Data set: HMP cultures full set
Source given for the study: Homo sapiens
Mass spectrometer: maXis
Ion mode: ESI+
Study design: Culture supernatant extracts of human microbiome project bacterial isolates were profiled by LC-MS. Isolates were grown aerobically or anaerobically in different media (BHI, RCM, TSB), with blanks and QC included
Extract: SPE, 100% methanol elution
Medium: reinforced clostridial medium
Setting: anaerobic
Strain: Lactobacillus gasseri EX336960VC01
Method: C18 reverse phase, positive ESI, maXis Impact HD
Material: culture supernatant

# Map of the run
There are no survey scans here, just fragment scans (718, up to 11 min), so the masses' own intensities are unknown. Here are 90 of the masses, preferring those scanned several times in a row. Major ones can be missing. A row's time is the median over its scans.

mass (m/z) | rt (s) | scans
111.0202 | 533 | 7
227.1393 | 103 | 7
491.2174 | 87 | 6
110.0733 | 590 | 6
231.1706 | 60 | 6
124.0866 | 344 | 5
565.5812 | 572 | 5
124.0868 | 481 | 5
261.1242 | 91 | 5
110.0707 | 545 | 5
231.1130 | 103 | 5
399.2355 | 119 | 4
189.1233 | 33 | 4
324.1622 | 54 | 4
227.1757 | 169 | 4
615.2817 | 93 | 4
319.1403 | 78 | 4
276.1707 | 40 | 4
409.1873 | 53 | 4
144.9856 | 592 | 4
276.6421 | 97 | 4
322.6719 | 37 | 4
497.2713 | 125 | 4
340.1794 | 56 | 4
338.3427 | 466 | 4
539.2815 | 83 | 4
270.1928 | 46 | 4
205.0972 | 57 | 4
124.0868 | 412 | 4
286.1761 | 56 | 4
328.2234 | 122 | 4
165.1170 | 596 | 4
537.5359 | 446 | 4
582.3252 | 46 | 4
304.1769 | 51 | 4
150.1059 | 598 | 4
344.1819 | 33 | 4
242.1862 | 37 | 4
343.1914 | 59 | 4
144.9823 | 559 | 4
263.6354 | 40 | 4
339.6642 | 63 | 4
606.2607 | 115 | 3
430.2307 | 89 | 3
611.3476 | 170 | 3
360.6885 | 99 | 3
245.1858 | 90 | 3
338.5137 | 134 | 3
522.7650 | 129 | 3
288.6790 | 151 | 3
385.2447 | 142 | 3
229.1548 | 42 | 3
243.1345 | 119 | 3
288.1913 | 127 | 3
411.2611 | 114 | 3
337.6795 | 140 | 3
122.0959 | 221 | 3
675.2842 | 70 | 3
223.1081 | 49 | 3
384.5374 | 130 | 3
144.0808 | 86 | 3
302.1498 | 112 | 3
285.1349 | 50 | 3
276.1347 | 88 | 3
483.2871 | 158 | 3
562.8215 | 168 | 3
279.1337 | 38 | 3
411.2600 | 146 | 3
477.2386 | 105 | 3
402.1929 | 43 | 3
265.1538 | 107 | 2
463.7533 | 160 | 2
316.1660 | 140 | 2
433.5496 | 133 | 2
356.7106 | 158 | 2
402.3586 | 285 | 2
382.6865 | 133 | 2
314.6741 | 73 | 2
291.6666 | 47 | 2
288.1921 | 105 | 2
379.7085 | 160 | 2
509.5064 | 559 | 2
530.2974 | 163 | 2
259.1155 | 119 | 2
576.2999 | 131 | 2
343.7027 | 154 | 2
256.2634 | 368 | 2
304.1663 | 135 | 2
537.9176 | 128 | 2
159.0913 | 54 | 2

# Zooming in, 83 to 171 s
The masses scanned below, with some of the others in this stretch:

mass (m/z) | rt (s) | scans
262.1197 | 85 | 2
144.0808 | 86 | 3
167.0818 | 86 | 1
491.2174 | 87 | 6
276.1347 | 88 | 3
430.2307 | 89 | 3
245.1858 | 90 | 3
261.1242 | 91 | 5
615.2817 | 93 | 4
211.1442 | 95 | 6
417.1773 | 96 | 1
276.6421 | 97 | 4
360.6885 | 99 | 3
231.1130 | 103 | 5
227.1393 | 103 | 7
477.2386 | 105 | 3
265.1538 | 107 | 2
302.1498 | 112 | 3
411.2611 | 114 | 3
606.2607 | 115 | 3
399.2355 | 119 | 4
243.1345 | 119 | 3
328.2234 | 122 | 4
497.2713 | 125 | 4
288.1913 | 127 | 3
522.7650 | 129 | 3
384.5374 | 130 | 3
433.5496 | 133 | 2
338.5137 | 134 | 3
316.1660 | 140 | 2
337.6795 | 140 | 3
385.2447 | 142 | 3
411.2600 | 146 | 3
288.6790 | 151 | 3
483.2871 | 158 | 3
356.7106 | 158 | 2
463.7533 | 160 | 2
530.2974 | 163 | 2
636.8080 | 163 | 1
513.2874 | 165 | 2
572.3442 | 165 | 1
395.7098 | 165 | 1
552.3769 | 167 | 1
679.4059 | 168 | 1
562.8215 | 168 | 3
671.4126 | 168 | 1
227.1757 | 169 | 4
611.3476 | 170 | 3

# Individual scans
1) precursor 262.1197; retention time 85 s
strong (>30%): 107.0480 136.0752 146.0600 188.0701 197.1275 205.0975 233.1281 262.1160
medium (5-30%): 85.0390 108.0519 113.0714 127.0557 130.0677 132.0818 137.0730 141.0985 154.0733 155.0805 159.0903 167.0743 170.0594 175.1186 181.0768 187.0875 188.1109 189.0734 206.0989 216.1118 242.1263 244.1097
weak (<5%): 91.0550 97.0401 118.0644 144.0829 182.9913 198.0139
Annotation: [M+H]+ of C13H15N3O3; a weak lead is Glycyl-tryptophan, NCC(=O)NC(Cc1c[nH]c2ccccc12)C(=O)O or something close to it. Estimated probability 0.62. Likely class: Carboxylic acids and derivatives.
Annotated peaks:
  85.0390 C3H5N2O+
  91.0550 C7H7+
  97.0401 C4H5N2O+
  107.0480 C7H7O+
  113.0714 C5H9N2O+
  118.0644 C8H8N+
  136.0752 C8H10NO+
  146.0600 C9H8NO+
  155.0805 C7H11N2O2+
  159.0903 C10H11N2+
  170.0594 C11H8NO+ loss of C2H8N2O2
  181.0768 C12H9N2+
  187.0875 C11H11N2O+ loss of C2H5NO2
  188.0701 C11H10NO2+ loss of C2H6N2O
  205.0975 C11H13N2O2+ loss of C2H3NO
  216.1118 C12H14N3O+ loss of CH2O2
  262.1160 C13H16N3O3+ (precursor)

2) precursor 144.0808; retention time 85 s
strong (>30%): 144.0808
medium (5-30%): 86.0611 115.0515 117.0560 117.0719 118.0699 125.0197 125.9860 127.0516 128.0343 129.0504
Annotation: Ion formula probably C10H10N+. A better scan would help confirm this.

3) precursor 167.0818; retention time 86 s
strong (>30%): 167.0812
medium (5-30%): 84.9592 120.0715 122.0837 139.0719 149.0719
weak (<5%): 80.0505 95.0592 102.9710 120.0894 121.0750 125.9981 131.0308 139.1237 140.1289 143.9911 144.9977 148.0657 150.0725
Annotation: Ion formula probably C8H11N2O2+. May be an in-source fragment.

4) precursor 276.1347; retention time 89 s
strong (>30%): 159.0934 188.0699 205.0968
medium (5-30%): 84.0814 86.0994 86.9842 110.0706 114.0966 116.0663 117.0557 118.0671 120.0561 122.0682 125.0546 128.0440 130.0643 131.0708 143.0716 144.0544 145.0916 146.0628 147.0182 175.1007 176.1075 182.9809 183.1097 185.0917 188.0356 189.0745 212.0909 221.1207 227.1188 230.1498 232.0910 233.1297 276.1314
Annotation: Ion C14H18N3O3+, likely [M+H]+ of C14H17N3O3; structure open. Estimated probability 0.82.
Ranked candidates for C14H17N3O3 [M+H]+:
  Alanyl-tryptophan, CC(N)C(=O)NC(Cc1c[nH]c2ccccc12)C(=O)O, p=0.38
  CC(N)C(=O)NC(Cc1cc2ccccc2[nH]1)C(=O)O, p=0.03
  2-(3-aminopropanoylamino)-3-(1H-indol-3-yl)propanoic acid, NCCC(=O)NC(Cc1c[nH]c2ccccc12)C(=O)O (in silico), p=0.03
  something else, p=0.56
Annotated peaks:
  84.0814 C5H10N+
  110.0706 C5H8N3+
  120.0561 C6H6N3+
  128.0440 C4H6N3O2+
  130.0643 C9H8N+
  131.0708 C6H11O3+
  143.0716 C10H9N+•
  144.0544 C8H6N3+
  176.1075 C11H14NO+
  185.0917 C8H13N2O3+ loss of C6H5N
  188.0699 C11H10NO2+ loss of C3H8N2O
  205.0968 C11H13N2O2+ loss of C3H5NO
  276.1314 C14H18N3O3+ (precursor)

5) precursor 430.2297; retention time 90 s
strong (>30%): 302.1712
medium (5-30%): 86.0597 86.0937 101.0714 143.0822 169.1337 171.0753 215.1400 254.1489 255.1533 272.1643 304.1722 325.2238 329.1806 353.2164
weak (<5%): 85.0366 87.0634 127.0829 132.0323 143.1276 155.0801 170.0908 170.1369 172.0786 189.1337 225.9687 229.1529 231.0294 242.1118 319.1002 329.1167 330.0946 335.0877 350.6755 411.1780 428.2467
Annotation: Ion C18H32N5O7+, likely [M+H]+ of C18H31N5O7; structure open. A better scan would help confirm this. Estimated probability 0.88.
Annotated peaks:
  86.0597 C4H8NO+
  101.0714 C4H9N2O+
  143.0822 C6H11N2O2+
  169.1337 C9H17N2O+
  171.0753 C7H11N2O3+
  215.1400 C10H19N2O3+
  254.1489 C12H20N3O3+
  255.1533 C9H23N2O6+
  302.1712 C13H24N3O5+
  325.2238 C16H29N4O3+
  329.1806 C14H25N4O5+
  353.2164 C17H29N4O4+ loss of CH3NO3

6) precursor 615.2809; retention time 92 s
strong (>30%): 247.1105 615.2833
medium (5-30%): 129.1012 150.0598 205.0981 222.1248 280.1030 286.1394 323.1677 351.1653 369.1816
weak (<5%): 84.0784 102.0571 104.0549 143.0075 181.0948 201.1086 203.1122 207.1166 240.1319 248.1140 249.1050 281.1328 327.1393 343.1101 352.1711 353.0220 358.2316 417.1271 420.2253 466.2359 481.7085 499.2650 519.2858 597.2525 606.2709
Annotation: Ion C26H43N6O9S+, likely [M+H]+ of C26H42N6O9S; structure open. Estimated probability 0.89.
Ranked candidates for C26H42N6O9S [M+H]+:
  CSCCC(NC(=O)C1CCCN1C(=O)C(CCC(=O)O)NC(=O)C(CCCCN)NC(=O)C1CCC(=O)N1)C(=O)O (in silico), p=0.23
  something else, p=0.77
Annotated peaks:
  129.1012 C6H13N2O+
  143.0075 C4H3N2O4+
  201.1086 C6H13N6O2+
  203.1122 C7H15N4O3+
  249.1050 C13H17N2OS+
  286.1394 C12H20N3O5+
  343.1101 C14H19N2O8+
  466.2359 C23H36N3O5S+
  519.2858 C23H43N4O7S+ loss of C3N2O2
  615.2833 C26H43N6O9S+ (precursor)

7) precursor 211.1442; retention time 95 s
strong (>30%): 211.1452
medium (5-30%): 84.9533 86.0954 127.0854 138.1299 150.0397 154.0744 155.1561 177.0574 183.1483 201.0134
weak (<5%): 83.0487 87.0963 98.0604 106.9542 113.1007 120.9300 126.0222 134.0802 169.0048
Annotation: [M+H]+ of C11H18N2O2; a weak lead is Cyclo(proline-leucine), CC(C)CC1NC(=O)C2CCCN2C1=O or something close to it.

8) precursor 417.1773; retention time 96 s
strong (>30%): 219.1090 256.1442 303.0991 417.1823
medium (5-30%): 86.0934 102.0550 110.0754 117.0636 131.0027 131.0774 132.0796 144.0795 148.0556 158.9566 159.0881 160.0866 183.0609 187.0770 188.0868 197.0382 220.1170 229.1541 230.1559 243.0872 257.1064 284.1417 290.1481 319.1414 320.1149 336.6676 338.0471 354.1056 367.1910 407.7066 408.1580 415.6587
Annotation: Ion C20H25N4O6+, likely [M+H]+ of C20H24N4O6; structure open. A better scan would help confirm this. Estimated probability 0.76.
Ranked candidates for C20H24N4O6 [M+H]+:
  O=C(O)CC(NC(=O)C(Cc1c[nH]c2ccccc12)NC(=O)C1CCCN1)C(=O)O, p=0.16
  something else, p=0.84
Annotated peaks:
  102.0550 C4H8NO2+
  132.0796 C9H10N+
  144.0795 C10H10N+
  159.0881 C5H11N4O2+
  160.0866 C9H10N3+
  183.0609 C4H11N2O6+
  219.1090 C7H15N4O4+
  220.1170 C9H18NO5+
  256.1442 C15H18N3O+
  257.1064 C18H13N2+
  284.1417 C18H20O3+•
  290.1481 C15H20N3O3+
  303.0991 C18H13N3O2+•
  320.1149 C19H16N2O3+•
  354.1056 C18H16N3O5+

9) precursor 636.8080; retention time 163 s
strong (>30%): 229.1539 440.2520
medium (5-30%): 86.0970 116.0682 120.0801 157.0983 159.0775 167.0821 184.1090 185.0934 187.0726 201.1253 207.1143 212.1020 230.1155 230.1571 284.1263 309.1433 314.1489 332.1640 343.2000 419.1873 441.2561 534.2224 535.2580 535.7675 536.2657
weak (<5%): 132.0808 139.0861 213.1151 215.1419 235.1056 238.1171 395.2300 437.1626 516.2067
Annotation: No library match. Formula: undetermined. Small ions: 120.0801 C8H10N+, 86.0970 C5H12N+. Commonly read as 120.0801 (phenylalanine immonium), though other structures fit.

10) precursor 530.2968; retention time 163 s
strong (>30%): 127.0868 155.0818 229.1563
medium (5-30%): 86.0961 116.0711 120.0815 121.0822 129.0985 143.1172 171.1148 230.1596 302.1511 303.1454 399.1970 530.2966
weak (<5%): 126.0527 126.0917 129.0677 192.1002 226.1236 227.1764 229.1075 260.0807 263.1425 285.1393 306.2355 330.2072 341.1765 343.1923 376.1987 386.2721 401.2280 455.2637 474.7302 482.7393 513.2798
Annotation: Ion C27H40N5O6+, likely [M+H]+ of C27H39N5O6; structure open. A better scan would help confirm this. Estimated probability 0.74.
Ranked candidates for C27H39N5O6 [M+H]+:
  CCC(C)C(NC(=O)C1CCCN1C(=O)C(Cc1ccccc1)NC(=O)C1CCCN1C(=O)CN)C(=O)O, p=0.15
  CC(C)CC(NC(=O)C1CCCN1C(=O)C(Cc1ccccc1)NC(=O)C1CCCN1C(=O)CN)C(=O)O, p=0.04
  CCC(C)C(NC(=O)C1CCCN1C(=O)CNC(=O)C1CCCN1C(=O)C(N)Cc1ccccc1)C(=O)O, p=0.03
  something else, p=0.78
Annotated peaks:
  86.0961 C5H12N+
  116.0711 C5H10NO2+
  120.0815 C8H10N+
  126.0917 C7H12NO+
  127.0868 C6H11N2O+
  143.1172 C7H15N2O+
  155.0818 C7H11N2O2+
  226.1236 C15H16NO+
  285.1393 C20H17N2+
  303.1454 C15H19N4O3+
  376.1987 C18H26N5O4+
  530.2966 C27H40N5O6+ (precursor)

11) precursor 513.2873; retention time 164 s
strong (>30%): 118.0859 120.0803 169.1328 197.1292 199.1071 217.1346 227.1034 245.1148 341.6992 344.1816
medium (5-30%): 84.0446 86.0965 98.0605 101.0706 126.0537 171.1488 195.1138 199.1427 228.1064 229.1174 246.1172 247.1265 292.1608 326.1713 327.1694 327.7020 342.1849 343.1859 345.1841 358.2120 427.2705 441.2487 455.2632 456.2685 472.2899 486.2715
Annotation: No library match. Formula: undetermined. Small ions: 120.0803 C8H10N+, 118.0859 C5H12NO2+, 101.0706 C4H9N2O+, 98.0605 C5H8NO+, 86.0965 C5H12N+, 84.0446 C4H6NO+. Commonly read as 120.0803 (phenylalanine immonium), 84.0446 (glutamate or glutamine fragment), though other structures fit.

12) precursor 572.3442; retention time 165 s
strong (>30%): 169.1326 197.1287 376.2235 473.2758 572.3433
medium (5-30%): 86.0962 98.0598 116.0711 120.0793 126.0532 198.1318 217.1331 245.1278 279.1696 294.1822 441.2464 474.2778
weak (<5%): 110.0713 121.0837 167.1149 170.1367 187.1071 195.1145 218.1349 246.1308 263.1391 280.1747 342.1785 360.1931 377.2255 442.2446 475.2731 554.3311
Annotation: [M+H]+ of C30H45N5O6; a weak lead is CC(C)CC(NC(=O)C(Cc1ccccc1)NC(=O)C1CCCN1C(=O)C1CCCN1C(=O)C(N)C(C)C)C(=O)O or something close to it. Estimated probability 0.55.
Annotated peaks:
  86.0962 C5H12N+
  98.0598 C5H8NO+
  116.0711 C5H10NO2+
  120.0793 C8H10N+
  126.0532 C4H6N4O+•
  169.1326 C9H17N2O+
  197.1287 C10H17N2O2+
  217.1331 C13H17N2O+
  245.1278 C14H17N2O2+
  263.1391 C14H19N2O3+
  279.1696 C15H23N2O3+
  441.2464 C24H33N4O4+
  473.2758 C25H37N4O5+ loss of C5H9NO
  572.3433 C30H46N5O6+ (precursor)

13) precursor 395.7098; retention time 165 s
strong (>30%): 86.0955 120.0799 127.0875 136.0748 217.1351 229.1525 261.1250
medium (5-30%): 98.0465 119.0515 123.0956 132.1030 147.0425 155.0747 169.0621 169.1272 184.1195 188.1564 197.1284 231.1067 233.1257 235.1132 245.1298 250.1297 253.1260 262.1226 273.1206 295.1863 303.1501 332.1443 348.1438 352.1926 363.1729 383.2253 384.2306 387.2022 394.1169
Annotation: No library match. Formula: undetermined. Small ions: 120.0799 C8H10N+, 86.0955 C5H12N+. Commonly read as 120.0799 (phenylalanine immonium), 86.0955 (leucine or isoleucine immonium), though other structures fit.

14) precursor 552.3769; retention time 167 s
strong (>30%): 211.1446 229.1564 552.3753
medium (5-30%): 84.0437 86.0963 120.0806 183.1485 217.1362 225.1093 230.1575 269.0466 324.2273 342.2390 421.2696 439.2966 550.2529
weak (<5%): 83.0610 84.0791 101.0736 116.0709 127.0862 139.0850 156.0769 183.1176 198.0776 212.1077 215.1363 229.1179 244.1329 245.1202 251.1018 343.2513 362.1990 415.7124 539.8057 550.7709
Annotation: Ion C28H50N5O6+, likely [M+H]+ of C28H49N5O6; structure open. Estimated probability 0.89.
Ranked candidates for C28H49N5O6 [M+H]+:
  CCC(C)C(N)C(=O)N1CCCC1C(=O)NC(C(=O)N1CCCC1C(=O)NC(C(=O)O)C(C)CC)C(C)CC (in silico), p=0.16
  CC(C)CC(N)C(=O)N1CCCC1C(=O)NC(CC(C)C)C(=O)N1CCCC1C(=O)NC(CC(C)C)C(=O)O, p=0.07
  something else, p=0.77
Annotated peaks:
  84.0437 C4H6NO+
  86.0963 C5H12N+
  116.0709 C5H10NO2+
  120.0806 C8H10N+
  156.0769 C6H10N3O2+
  183.1485 C10H19N2O+
  211.1446 C11H19N2O2+
  212.1077 C14H14NO+
  229.1179 C10H17N2O4+
  244.1329 C15H18NO2+
  251.1018 C12H15N2O4+
  324.2273 C17H30N3O3+
  342.2390 C17H32N3O4+
  421.2696 C23H37N2O5+
  439.2966 C27H39N2O3+
  552.3753 C28H50N5O6+ (precursor)

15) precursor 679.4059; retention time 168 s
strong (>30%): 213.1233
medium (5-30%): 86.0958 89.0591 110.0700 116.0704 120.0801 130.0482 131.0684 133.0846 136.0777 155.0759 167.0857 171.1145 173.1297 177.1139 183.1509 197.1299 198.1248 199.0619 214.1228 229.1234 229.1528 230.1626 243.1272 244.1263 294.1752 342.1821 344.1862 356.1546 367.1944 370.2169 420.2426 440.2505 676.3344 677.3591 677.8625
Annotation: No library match. Formula: undetermined. Small ions: 120.0801 C8H10N+, 116.0704 C5H10NO2+, 89.0591 C4H9O2+, 86.0958 C5H12N+. Commonly read as 120.0801 (phenylalanine immonium), 89.0591 (polyethylene glycol unit), 86.0958 (leucine or isoleucine immonium), though other structures fit.

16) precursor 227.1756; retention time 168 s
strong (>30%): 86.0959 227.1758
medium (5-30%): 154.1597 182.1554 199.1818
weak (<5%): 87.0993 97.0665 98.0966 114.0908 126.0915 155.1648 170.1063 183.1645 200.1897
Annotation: Ion C12H23N2O2+, likely [M+H]+ of C12H22N2O2; structure open. Estimated probability 0.91. Likely class: Carboxylic acids and derivatives. A better scan would help confirm this.
Ranked candidates for C12H22N2O2 [M+H]+:
  Cyclo(L-leucyl-leucyl), CC(C)CC1NC(=O)C(CC(C)C)NC1=O, p=0.30
  Cyclo-(Leu-Ile), CCC(C)C1N=C(O)C(CC(C)C)N=C1O, p=0.09
  cyclo(L-isoleucyl-isoleucyl), CCC(C)C1NC(=O)C(C(C)CC)NC1=O, p=0.05
  something else, p=0.56
Annotated peaks:
  86.0959 C5H12N+
  98.0966 C6H12N+
  114.0908 C6H12NO+
  154.1597 C10H20N+ loss of C2H3NO2
  227.1758 C12H23N2O2+ (precursor)

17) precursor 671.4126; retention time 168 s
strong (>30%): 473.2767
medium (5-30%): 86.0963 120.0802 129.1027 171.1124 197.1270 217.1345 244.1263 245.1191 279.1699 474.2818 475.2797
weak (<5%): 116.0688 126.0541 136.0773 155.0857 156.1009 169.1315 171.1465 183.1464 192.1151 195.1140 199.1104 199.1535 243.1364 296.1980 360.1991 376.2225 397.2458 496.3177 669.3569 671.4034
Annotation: [M+H]+ of C35H54N6O7; a weak lead is CC(C)CC(NC(=O)C(Cc1ccccc1)NC(=O)C1CCCN1C(=O)C1CCCN1C(=O)C(NC(=O)C(N)C(C)C)C(C)C)C(=O)O or something close to it. Estimated probability 0.51.
Annotated peaks:
  86.0963 C5H12N+
  120.0802 C8H10N+
  129.1027 C6H13N2O+
  171.1124 C8H15N2O2+
  197.1270 C10H17N2O2+
  199.1104 C14H15O+
  217.1345 C13H17N2O+
  279.1699 C15H23N2O3+
  376.2225 C20H30N3O4+
  473.2767 C25H37N4O5+
  671.4034 C35H55N6O7+ (precursor)

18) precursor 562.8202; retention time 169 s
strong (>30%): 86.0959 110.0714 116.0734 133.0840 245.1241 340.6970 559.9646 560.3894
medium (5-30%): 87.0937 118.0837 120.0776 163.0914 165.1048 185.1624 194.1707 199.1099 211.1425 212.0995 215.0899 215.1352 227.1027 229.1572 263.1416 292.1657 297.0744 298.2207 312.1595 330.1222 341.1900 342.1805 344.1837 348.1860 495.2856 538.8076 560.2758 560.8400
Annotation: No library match. Formula: undetermined. Small ions: 86.0959 C5H12N+. Commonly read as 86.0959 (leucine or isoleucine immonium), though other structures fit.

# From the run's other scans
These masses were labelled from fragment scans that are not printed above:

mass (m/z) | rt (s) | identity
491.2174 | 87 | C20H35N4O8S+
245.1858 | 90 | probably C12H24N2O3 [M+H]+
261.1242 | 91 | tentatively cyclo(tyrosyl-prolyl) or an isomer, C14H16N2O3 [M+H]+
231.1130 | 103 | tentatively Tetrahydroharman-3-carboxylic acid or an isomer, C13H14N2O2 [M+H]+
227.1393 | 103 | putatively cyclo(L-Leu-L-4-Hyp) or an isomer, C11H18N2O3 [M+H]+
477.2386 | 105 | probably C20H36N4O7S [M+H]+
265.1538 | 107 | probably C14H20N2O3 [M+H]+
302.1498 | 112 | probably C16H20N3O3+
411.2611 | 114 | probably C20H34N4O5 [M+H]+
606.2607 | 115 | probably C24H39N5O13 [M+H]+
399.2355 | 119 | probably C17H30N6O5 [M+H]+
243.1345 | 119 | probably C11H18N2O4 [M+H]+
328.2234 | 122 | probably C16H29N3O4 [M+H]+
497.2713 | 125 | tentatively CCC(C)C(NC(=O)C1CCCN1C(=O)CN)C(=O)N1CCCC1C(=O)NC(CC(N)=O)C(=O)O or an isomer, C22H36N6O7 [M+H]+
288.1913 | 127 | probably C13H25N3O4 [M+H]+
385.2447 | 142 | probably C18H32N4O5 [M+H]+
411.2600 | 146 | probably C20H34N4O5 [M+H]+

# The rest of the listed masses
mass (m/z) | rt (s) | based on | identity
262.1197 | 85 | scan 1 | tentatively Glycyl-tryptophan or an isomer, C13H15N3O3 [M+H]+
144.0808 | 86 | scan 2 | tentatively C10H10N+
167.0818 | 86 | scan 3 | tentatively C8H11N2O2+
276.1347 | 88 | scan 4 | probably C14H17N3O3 [M+H]+
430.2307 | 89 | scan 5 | probably C18H31N5O7 [M+H]+
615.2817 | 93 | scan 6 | probably C26H42N6O9S [M+H]+
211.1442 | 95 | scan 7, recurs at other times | tentatively Cyclo(proline-leucine) or an isomer, C11H18N2O2 [M+H]+ (perhaps background, or a peak's tail)
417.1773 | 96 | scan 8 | probably C20H24N4O6 [M+H]+
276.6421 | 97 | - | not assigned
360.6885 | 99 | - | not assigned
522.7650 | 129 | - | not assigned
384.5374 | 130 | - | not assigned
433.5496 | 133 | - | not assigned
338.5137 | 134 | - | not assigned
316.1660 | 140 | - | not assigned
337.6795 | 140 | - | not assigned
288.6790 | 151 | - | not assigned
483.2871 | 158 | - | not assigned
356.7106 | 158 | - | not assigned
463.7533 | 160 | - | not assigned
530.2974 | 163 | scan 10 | probably C27H39N5O6 [M+H]+
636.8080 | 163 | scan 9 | not assigned
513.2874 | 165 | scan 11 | not assigned
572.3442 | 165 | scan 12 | tentatively CC(C)CC(NC(=O)C(Cc1ccccc1)NC(=O)C1CCCN1C(=O)C1CCCN1C(=O)C(N)C(C)C)C(=O)O or an isomer, C30H45N5O6 [M+H]+
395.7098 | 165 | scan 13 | not assigned
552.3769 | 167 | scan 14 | probably C28H49N5O6 [M+H]+
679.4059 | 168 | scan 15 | not assigned
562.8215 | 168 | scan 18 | not assigned
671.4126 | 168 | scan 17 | tentatively CC(C)CC(NC(=O)C(Cc1ccccc1)NC(=O)C1CCCN1C(=O)C1CCCN1C(=O)C(NC(=O)C(N)C(C)C)C(C)C)C(=O)O or an isomer, C35H54N6O7 [M+H]+
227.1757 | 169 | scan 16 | probably C12H22N2O2 [M+H]+
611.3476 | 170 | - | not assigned